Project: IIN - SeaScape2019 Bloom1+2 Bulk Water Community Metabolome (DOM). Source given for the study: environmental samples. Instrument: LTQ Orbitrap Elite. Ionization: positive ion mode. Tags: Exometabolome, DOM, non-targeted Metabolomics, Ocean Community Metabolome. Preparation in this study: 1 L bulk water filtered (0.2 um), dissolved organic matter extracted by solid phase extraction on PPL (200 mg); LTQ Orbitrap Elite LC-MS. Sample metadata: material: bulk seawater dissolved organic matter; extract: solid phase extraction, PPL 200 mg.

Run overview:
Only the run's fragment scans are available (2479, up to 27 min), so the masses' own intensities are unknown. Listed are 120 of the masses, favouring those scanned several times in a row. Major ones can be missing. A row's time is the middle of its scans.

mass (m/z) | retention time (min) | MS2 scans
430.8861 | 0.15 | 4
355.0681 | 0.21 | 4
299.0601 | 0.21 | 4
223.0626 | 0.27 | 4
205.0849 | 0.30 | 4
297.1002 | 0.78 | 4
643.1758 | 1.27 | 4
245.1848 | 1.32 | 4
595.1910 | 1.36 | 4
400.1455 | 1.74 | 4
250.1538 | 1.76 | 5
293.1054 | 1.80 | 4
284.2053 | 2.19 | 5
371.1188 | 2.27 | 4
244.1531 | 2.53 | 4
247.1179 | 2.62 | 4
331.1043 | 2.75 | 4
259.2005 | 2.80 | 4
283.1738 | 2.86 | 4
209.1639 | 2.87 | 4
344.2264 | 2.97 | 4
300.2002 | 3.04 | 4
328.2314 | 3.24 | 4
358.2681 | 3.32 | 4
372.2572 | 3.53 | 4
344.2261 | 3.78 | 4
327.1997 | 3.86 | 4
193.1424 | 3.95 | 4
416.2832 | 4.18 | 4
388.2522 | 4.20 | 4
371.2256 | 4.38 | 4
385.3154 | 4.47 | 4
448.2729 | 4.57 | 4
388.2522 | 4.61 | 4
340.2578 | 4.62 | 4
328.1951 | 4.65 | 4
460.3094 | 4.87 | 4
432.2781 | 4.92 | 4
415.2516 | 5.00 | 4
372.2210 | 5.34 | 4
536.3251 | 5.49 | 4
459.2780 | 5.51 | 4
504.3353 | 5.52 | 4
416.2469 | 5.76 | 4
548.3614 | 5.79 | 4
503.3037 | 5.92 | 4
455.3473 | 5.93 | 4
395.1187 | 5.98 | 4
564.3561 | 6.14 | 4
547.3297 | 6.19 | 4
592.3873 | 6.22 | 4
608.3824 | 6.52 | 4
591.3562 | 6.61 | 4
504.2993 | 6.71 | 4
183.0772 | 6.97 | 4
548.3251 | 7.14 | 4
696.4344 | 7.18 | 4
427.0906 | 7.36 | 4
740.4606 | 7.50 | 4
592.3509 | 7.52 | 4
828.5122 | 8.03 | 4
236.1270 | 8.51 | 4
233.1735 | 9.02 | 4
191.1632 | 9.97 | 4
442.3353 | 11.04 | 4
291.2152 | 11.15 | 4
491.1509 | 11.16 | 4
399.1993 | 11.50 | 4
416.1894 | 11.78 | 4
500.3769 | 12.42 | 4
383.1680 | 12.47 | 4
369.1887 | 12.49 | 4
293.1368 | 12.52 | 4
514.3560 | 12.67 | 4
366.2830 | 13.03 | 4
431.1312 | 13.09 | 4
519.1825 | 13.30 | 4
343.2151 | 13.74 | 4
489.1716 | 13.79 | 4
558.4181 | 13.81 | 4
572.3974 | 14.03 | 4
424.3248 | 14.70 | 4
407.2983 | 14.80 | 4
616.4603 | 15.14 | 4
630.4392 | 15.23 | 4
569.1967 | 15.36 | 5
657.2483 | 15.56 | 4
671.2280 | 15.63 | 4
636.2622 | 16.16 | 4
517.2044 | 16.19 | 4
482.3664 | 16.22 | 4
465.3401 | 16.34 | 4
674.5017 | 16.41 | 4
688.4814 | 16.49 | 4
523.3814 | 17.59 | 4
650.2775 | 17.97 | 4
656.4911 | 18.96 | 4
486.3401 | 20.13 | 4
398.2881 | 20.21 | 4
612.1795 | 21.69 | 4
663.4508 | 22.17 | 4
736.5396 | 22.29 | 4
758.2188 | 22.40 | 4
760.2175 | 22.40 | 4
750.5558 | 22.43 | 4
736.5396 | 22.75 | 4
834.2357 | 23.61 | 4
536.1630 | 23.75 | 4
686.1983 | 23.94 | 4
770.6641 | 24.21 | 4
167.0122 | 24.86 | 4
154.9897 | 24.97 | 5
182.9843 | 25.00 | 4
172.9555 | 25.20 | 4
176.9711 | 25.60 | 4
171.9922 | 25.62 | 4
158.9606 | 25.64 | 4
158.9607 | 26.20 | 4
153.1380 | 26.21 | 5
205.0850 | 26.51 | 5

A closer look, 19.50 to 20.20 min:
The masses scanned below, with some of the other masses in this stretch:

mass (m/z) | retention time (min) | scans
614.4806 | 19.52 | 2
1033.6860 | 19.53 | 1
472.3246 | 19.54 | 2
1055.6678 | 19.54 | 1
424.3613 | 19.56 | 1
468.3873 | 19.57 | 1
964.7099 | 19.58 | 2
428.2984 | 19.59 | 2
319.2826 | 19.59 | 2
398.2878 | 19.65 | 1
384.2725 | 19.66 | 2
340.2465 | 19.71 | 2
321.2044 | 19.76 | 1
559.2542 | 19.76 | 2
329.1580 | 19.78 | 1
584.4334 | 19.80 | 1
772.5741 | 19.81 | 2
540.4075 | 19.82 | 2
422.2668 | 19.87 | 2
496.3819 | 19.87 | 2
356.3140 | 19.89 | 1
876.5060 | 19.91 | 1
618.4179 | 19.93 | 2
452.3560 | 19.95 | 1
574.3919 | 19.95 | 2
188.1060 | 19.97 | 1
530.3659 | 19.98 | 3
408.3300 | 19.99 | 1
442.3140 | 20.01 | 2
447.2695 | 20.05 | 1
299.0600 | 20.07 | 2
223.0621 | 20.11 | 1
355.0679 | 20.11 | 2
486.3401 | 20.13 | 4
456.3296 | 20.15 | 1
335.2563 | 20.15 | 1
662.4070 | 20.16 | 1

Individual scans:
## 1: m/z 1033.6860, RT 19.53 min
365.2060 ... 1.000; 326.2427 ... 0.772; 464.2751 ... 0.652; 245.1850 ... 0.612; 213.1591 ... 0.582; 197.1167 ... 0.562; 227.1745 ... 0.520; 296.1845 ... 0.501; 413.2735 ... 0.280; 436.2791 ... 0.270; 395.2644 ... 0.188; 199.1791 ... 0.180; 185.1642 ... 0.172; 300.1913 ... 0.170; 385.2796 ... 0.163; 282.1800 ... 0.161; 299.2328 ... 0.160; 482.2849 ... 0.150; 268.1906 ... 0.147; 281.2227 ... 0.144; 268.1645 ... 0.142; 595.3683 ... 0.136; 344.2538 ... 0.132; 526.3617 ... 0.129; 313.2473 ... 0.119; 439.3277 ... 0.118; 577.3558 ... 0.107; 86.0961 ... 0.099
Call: Fragments with one fitting formula: 86.0961 C5H12N+. No confident formula. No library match.

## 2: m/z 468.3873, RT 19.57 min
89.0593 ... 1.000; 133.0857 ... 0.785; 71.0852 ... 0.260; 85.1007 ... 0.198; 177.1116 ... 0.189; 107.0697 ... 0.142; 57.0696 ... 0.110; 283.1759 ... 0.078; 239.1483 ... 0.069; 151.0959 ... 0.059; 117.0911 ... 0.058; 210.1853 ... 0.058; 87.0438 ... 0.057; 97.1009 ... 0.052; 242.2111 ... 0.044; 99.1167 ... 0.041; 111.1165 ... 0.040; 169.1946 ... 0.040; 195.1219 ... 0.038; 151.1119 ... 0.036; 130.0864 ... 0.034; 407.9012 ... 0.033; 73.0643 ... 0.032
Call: [M+NH4]+ of C24H50O7; a weak lead is Hexaethylene glycol monododecyl ether, CCCCCCCCCCCCOCCOCCOCCOCCOCCOCCO or something close to it. Likely class: Organooxygen compounds.
Peak formulas, by exact mass:
- 57.0696 C4H9+
- 71.0852 C5H11+
- 85.1007 C6H13+
- 87.0438 C4H7O2+
- 97.1009 C7H13+
- 99.1167 C7H15+
- 107.0697 C4H11O3+
- 111.1165 C8H15+
- 117.0911 C6H13O2+
- 151.0959 C6H15O4+
- 210.1853 C13H24NO+
- 239.1483 C10H23O6+
- 242.2111 C14H28NO2+

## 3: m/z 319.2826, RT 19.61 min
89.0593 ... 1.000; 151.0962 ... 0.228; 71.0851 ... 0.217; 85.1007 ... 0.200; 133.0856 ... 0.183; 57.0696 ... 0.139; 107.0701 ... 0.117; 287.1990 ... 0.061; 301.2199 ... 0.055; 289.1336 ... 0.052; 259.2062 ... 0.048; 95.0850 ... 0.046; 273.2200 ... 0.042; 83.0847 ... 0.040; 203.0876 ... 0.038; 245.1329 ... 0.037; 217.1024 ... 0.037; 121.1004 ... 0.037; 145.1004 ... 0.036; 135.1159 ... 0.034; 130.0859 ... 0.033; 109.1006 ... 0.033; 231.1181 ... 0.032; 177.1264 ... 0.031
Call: Level 3: C18H38O4 | [M+H]+ | Triethylene Glycol Monododecyl Ether or isomer | CCCCCCCCCCCCOCCOCCOCCO The spectrum does not place double bonds or branches.
Peak formulas, by exact mass:
- 57.0696 C4H9+
- 71.0851 C5H11+
- 85.1007 C6H13+
- 107.0701 C4H11O3+
- 151.0962 C6H15O4+

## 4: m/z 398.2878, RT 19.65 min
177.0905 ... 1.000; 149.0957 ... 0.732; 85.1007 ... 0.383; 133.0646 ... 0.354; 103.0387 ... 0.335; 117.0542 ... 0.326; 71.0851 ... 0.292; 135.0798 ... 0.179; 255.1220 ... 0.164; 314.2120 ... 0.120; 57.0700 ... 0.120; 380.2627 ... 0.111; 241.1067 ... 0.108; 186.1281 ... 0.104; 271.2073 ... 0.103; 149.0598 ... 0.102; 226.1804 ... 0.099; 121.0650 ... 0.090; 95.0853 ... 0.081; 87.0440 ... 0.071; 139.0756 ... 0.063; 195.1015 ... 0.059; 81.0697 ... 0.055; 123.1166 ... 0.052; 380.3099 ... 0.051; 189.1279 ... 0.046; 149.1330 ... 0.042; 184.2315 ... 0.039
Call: Tentative formulas, best first: C22H40NO5+, score 0.69. Assuming C22H40NO5+: assigned ions: 255.1220 C13H19O5+, 241.1067 C12H17O5+, 226.1804 C13H24NO2+, 195.1015 C11H15O3+, 186.1281 C13H16N+, 177.0905 C11H13O2+, 149.1330 C11H17+, 149.0957 C10H13O+, 149.0598 C9H9O2+, 139.0756 C8H11O2+, 135.0798 C9H11O+, 133.0646 C9H9O+, 123.1166 C9H15+, 121.0650 C8H9O+, 117.0542 C5H9O3+, 103.0387 C4H7O3+, 95.0853 C7H11+, 87.0440 C4H7O2+, 85.1007 C6H13+, 81.0697 C6H9+, 71.0851 C5H11+, 57.0700 C4H9+. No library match.

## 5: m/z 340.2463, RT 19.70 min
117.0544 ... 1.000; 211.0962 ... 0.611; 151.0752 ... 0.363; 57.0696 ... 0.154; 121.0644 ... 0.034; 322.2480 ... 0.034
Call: Composition C19H34NO4+; not identified further. Likely class: Benzene and substituted derivatives.
Peak formulas, by exact mass:
- 57.0696 C4H9+
- 117.0544 C5H9O3+
- 151.0752 C9H11O2+
- 211.0962 C11H15O4+

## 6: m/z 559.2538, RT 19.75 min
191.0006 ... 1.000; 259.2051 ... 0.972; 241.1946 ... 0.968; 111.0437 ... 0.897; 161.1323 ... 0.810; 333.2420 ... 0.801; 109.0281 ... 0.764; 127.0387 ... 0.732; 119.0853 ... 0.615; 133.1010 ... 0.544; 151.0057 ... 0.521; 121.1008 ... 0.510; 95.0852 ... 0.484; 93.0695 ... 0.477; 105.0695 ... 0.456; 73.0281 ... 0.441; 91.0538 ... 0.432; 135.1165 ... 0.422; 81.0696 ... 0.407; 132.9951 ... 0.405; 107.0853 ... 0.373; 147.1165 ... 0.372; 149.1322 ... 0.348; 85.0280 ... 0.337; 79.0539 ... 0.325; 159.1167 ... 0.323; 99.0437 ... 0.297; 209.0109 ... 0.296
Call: Best ion formula, uncertain: C27H43O10S+.
Peak formulas, by exact mass:
- 73.0281 C3H5O2+
- 79.0539 C6H7+
- 81.0696 C6H9+
- 85.0280 C4H5O2+
- 91.0538 C7H7+
- 93.0695 C7H9+
- 95.0852 C7H11+
- 99.0437 C5H7O2+
- 105.0695 C8H9+
- 107.0853 C8H11+
- 109.0281 C6H5O2+
- 111.0437 C6H7O2+
- 119.0853 C9H11+
- 121.1008 C9H13+
- 127.0387 C6H7O3+
- 132.9951 C4H5O3S+
- 133.1010 C10H13+
- 135.1165 C10H15+
- 147.1165 C11H15+
- 149.1322 C11H17+
- 151.0057 C4H7O4S+
- 159.1167 C12H15+
- 161.1323 C12H17+
- 191.0006 C6H7O5S+
- 209.0109 C6H9O6S+
- 241.1946 C18H25+
- 259.2051 C18H27O+
- 333.2420 C21H33O3+

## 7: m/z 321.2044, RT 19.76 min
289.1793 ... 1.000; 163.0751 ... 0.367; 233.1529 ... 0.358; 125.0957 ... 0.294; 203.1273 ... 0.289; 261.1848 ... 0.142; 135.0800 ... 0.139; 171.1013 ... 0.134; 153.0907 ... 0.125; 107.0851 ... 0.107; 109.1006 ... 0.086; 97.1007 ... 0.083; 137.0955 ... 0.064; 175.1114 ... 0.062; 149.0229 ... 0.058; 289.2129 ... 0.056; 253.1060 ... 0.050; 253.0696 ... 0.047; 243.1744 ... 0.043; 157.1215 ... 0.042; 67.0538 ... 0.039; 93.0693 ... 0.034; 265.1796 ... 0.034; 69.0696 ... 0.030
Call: Ion C19H29O4+, likely [M+H]+ of C19H28O4; structure open.
Peak formulas, by exact mass:
- 97.1007 C7H13+
- 107.0851 C8H11+
- 109.1006 C8H13+
- 125.0957 C8H13O+
- 135.0800 C9H11O+
- 137.0955 C9H13O+
- 149.0229 C8H5O3+
- 153.0907 C9H13O2+
- 157.1215 C9H17O2+
- 163.0751 C10H11O2+
- 171.1013 C9H15O3+
- 175.1114 C12H15O+
- 203.1273 C10H19O4+
- 233.1529 C15H21O2+
- 243.1744 C17H23O+
- 261.1848 C17H25O2+
- 289.1793 C18H25O3+

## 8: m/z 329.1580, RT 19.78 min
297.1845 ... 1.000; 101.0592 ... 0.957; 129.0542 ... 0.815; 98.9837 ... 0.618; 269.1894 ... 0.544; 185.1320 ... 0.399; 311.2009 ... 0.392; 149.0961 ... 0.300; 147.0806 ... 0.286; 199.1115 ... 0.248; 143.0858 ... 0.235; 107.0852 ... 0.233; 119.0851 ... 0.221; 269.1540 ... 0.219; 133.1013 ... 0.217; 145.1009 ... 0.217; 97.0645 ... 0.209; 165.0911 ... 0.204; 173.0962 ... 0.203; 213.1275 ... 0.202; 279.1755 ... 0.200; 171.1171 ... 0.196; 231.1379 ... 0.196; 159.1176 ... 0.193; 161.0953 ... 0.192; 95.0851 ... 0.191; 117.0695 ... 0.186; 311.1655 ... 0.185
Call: Best ion formula, uncertain: C16H25O7+.
Peak formulas, by exact mass:
- 95.0851 C7H11+
- 97.0645 C6H9O+
- 101.0592 C5H9O2+
- 107.0852 C8H11+
- 117.0695 C9H9+
- 119.0851 C9H11+
- 129.0542 C6H9O3+
- 133.1013 C10H13+
- 143.0858 C11H11+
- 145.1009 C11H13+
- 147.0806 C10H11O+
- 149.0961 C10H13O+
- 161.0953 C11H13O+
- 165.0911 C10H13O2+
- 171.1171 C13H15+
- 173.0962 C12H13O+
- 185.1320 C14H17+
- 199.1115 C14H15O+
- 213.1275 C15H17O+
- 231.1379 C15H19O2+

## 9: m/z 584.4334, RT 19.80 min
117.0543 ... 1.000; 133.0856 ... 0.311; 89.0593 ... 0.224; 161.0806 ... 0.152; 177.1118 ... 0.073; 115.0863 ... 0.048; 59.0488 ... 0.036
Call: [M+NH4]+ of C29H58O10; a weak lead is CCCCCCCCCCCCOCCOCCOCCOCCOCCOCCOCCOCC(=O)OC or something close to it. Likely class: Carboxylic acids and derivatives.
Peak formulas, by exact mass:
- 89.0593 C4H9O2+
- 117.0543 C5H9O3+
- 133.0856 C6H13O3+
- 161.0806 C7H13O4+
- 177.1118 C8H17O4+

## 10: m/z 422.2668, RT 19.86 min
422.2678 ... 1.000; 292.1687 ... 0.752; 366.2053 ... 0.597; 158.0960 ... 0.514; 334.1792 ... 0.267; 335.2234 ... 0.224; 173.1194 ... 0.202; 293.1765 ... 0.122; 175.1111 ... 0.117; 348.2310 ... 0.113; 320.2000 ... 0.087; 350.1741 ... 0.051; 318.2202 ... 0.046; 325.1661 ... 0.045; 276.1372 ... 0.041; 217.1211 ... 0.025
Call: Ion C27H36NO3+, likely [M+H]+ of C27H35NO3; structure open.
Peak formulas, by exact mass:
- 158.0960 C11H12N+
- 173.1194 C12H15N+•
- 175.1111 C12H15O+
- 276.1372 C19H18NO+
- 292.1687 C20H22NO+
- 293.1765 C20H23NO+•
- 318.2202 C23H28N+
- 320.2000 C22H26NO+
- 334.1792 C22H24NO2+
- 335.2234 C23H29NO+•
- 348.2310 C24H30NO+
- 350.1741 C22H24NO3+
- 366.2053 C23H28NO3+
- 422.2678 C27H36NO3+ precursor

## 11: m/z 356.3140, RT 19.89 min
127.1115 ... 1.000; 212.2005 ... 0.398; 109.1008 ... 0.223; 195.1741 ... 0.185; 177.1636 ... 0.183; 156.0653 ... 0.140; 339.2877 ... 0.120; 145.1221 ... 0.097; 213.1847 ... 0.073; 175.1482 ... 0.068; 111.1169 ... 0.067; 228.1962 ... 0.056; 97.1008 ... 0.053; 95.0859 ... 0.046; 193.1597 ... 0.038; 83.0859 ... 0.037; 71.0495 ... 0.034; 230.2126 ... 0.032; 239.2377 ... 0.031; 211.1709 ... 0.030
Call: Composition C21H42NO3+; not identified further.
Peak formulas, by exact mass:
- 95.0859 C7H11+
- 97.1008 C7H13+
- 109.1008 C8H13+
- 111.1169 C8H15+
- 127.1115 C8H15O+
- 145.1221 C8H17O2+
- 175.1482 C13H19+
- 177.1636 C13H21+
- 195.1741 C13H23O+
- 212.2005 C13H26NO+
- 213.1847 C13H25O2+
- 339.2877 C21H39O3+

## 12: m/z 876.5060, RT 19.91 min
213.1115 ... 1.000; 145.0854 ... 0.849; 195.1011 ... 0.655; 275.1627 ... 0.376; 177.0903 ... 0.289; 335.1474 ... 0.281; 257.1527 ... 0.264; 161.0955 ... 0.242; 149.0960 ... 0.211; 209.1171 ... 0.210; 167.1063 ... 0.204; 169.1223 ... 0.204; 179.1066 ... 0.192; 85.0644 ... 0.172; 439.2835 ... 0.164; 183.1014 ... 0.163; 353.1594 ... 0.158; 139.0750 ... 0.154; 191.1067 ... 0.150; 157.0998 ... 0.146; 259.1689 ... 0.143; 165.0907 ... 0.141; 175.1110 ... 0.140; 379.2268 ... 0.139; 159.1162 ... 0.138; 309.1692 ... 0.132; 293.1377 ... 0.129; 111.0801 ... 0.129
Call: Formula C47H70O14, ion [M+NH4]+. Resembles pectenotoxin 2 (CC1=CC(C)CC2(C)CCC(O2)C23CCC(C)(CC(O2)C2OC(C)(CC2=O)C(O)C2CCC4(CCCC(O4)C(C)C(=O)OC4CC(C5(O)OCCC(C)C5O)OC4C=C1)O2)O3) but not peak for peak; possibly an isomer.
Peak formulas, by exact mass:
- 85.0644 C5H9O+
- 111.0801 C7H11O+
- 139.0750 C8H11O2+
- 149.0960 C10H13O+
- 159.1162 C12H15+
- 161.0955 C11H13O+
- 165.0907 C10H13O2+
- 167.1063 C10H15O2+
- 169.1223 C10H17O2+
- 177.0903 C11H13O2+
- 179.1066 C11H15O2+
- 183.1014 C10H15O3+
- 191.1067 C12H15O2+
- 195.1011 C11H15O3+
- 209.1171 C12H17O3+
- 213.1115 C11H17O4+
- 257.1527 C17H21O2+
- 259.1689 C17H23O2+
- 275.1627 C17H23O3+
- 293.1377 C16H21O5+
- 335.1474 C18H23O6+
- 353.1594 C18H25O7+
- 379.2268 C25H31O3+

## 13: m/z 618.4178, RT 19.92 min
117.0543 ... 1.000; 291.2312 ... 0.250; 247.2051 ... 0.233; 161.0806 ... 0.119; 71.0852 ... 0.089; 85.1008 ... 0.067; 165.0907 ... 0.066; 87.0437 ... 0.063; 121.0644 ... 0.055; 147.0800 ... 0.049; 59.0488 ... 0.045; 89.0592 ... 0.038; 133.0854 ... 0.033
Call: [M+NH4]+ of C32H56O10; a weak lead is CCCCCCCCCc1ccc(OCCOCCOCCOCCOCCOCCOCCOCC(=O)OC)cc1 or something close to it. Likely class: Phenol ethers.
Possible structures for C32H56O10 [M+NH4]+ (probability):
- CCCCCCCCCc1ccc(OCCOCCOCCOCCOCCOCCOCCOCC(=O)OC)cc1: 35%
- CCCCCCCCCc1ccc(OCCOCCOCCOCCOCCOCCOCCOCCC(=O)O)cc1: 7%
- none of these: 58%
Peak formulas, by exact mass:
- 59.0488 C3H7O+
- 71.0852 C5H11+
- 85.1008 C6H13+
- 87.0437 C4H7O2+
- 117.0543 C5H9O3+
- 121.0644 C8H9O+
- 147.0800 C10H11O+
- 161.0806 C7H13O4+
- 165.0907 C10H13O2+
- 247.2051 C17H27O+
- 291.2312 C19H31O2+

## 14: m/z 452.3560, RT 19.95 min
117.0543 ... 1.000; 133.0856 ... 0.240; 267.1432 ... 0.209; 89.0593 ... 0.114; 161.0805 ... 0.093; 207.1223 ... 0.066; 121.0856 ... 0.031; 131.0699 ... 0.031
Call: [M+NH4]+ of C23H46O7; a weak lead is CCCCCCCCCCCCOCCOCCOCCOCCOCC(=O)OC or something close to it. Likely class: Carboxylic acids and derivatives.
Peak formulas, by exact mass:
- 89.0593 C4H9O2+
- 117.0543 C5H9O3+
- 133.0856 C6H13O3+
- 161.0805 C7H13O4+
- 207.1223 C9H19O5+
- 267.1432 C11H23O7+

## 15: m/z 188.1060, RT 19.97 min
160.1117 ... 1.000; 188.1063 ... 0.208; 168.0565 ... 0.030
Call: Composition C12H14NO+; not identified further.
Peak formulas, by exact mass:
- 160.1117 C11H14N+
- 188.1063 C12H14NO+ precursor

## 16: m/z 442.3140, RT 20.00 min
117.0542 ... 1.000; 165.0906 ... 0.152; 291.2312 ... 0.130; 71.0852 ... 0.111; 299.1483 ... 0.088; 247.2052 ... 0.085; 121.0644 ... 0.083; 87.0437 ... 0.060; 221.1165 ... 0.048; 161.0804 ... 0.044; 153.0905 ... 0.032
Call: Composition C24H44NO6+; not identified further.
Peak formulas, by exact mass:
- 71.0852 C5H11+
- 87.0437 C4H7O2+
- 117.0542 C5H9O3+
- 121.0644 C8H9O+
- 161.0804 C7H13O4+
- 165.0906 C10H13O2+
- 221.1165 C13H17O3+
- 247.2052 C17H27O+
- 291.2312 C19H31O2+
- 299.1483 C15H23O6+

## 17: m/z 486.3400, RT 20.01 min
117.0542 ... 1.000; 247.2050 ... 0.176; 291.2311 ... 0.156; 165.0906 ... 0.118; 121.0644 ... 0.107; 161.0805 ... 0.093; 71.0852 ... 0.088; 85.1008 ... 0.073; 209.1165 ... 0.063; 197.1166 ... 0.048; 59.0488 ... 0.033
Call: Composition C26H48NO7+; not identified further.
Peak formulas, by exact mass:
- 71.0852 C5H11+
- 85.1008 C6H13+
- 117.0542 C5H9O3+
- 121.0644 C8H9O+
- 161.0805 C7H13O4+
- 165.0906 C10H13O2+
- 197.1166 C11H17O3+
- 209.1165 C12H17O3+
- 247.2050 C17H27O+
- 291.2311 C19H31O2+

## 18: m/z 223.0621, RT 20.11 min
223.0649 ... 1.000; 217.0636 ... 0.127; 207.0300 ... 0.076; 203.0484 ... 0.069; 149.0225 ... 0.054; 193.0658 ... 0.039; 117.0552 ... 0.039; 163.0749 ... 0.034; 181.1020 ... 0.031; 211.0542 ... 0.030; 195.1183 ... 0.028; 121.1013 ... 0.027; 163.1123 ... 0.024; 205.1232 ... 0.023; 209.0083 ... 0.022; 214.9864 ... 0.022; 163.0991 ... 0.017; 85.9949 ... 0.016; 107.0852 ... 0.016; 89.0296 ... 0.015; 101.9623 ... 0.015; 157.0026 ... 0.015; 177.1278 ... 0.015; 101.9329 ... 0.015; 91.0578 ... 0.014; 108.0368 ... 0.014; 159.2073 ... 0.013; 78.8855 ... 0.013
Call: Fragments with one fitting formula: 107.0852 C8H11+. No confident formula. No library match.

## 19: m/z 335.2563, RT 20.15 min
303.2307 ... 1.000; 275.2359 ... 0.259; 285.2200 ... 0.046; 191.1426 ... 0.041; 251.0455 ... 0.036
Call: Ion C21H35O3+, likely [M+H]+ of C21H34O3; structure open.
Peak formulas, by exact mass:
- 191.1426 C13H19O+
- 275.2359 C19H31O+
- 285.2200 C20H29O+
- 303.2307 C20H31O2+

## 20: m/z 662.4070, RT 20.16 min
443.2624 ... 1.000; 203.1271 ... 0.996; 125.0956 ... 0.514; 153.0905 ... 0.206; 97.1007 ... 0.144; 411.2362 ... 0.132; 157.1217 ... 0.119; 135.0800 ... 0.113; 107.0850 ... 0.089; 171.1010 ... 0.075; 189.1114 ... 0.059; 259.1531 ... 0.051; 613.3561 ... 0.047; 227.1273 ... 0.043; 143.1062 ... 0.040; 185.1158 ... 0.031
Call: Ion C33H60NO12+, likely [M+NH4]+ of C33H56O12; structure open.
Possible structures for C33H56O12 [M+NH4]+ (probability):
- COC(=O)CCCCCCCC(=O)OCC(COC(=O)CCCCCCCC(=O)OC)OC(=O)CCCCCCCC(=O)OC (in silico): 17%
- none of these: 83%
Peak formulas, by exact mass:
- 97.1007 C7H13+
- 107.0850 C8H11+
- 125.0956 C8H13O+
- 135.0800 C9H11O+
- 143.1062 C8H15O2+
- 153.0905 C9H13O2+
- 157.1217 C9H17O2+
- 171.1010 C9H15O3+
- 189.1114 C9H17O4+
- 203.1271 C10H19O4+
- 227.1273 C12H19O4+
- 259.1531 C13H23O5+
- 411.2362 C22H35O7+
- 443.2624 C23H39O8+
- 613.3561 C32H53O11+

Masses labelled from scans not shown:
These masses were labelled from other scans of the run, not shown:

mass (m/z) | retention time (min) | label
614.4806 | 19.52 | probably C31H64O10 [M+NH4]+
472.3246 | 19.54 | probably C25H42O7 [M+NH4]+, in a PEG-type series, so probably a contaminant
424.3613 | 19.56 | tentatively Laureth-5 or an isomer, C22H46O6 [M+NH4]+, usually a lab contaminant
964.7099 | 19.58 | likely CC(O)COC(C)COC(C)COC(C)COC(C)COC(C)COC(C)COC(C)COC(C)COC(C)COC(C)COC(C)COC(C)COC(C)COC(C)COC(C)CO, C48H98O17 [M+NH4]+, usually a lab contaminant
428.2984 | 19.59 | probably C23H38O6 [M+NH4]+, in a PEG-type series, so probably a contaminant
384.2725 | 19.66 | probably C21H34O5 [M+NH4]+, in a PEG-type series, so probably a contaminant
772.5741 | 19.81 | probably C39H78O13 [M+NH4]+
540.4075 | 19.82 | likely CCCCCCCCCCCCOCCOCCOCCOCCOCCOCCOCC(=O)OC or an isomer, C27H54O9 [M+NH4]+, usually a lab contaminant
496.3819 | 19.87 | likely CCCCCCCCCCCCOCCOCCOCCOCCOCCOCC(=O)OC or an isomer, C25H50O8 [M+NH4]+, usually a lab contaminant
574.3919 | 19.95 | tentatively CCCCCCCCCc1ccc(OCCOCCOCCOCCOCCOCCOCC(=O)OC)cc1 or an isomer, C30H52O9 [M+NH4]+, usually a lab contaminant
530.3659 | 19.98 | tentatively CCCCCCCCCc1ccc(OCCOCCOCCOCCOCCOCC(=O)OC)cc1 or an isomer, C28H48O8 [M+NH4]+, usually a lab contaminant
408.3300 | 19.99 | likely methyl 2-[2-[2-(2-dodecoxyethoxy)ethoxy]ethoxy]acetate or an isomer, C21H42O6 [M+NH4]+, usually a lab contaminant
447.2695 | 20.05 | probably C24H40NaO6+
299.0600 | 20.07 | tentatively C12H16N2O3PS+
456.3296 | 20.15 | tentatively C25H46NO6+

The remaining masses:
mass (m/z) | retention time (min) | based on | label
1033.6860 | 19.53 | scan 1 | unlabelled
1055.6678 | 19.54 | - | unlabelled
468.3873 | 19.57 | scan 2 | tentatively Hexaethylene glycol monododecyl ether or an isomer, C24H50O7 [M+NH4]+, usually a lab contaminant
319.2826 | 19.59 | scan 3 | tentatively Triethylene Glycol Monododecyl Ether or an isomer, C18H38O4 [M+H]+, usually a lab contaminant
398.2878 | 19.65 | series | likely a PEG-type polymer or detergent, one of a series 44.026 Da apart in neutral mass
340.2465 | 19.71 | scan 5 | C19H34NO4+, in a PEG-type series, so probably a contaminant
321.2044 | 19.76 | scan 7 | probably C19H28O4 [M+H]+
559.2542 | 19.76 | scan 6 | tentatively C27H43O10S+
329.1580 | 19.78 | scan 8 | tentatively C16H25O7+
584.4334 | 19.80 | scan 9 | tentatively CCCCCCCCCCCCOCCOCCOCCOCCOCCOCCOCCOCC(=O)OC or an isomer, C29H58O10 [M+NH4]+, usually a lab contaminant
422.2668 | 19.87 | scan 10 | probably C27H35NO3 [M+H]+
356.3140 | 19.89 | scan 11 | C21H42NO3+
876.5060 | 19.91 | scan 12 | tentatively pectenotoxin 2 or an isomer, C47H70O14 [M+NH4]+
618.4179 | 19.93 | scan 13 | tentatively CCCCCCCCCc1ccc(OCCOCCOCCOCCOCCOCCOCCOCC(=O)OC)cc1 or an isomer, C32H56O10 [M+NH4]+, usually a lab contaminant
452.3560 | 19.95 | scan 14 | tentatively CCCCCCCCCCCCOCCOCCOCCOCCOCC(=O)OC or an isomer, C23H46O7 [M+NH4]+, usually a lab contaminant
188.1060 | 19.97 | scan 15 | C12H14NO+
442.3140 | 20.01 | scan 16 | C24H44NO6+, in a PEG-type series, so probably a contaminant
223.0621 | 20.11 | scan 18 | unlabelled
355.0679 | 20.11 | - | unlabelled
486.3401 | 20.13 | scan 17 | C26H48NO7+, in a PEG-type series, so probably a contaminant
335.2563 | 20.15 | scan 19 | probably C21H34O3 [M+H]+
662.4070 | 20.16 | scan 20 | probably C33H56O12 [M+NH4]+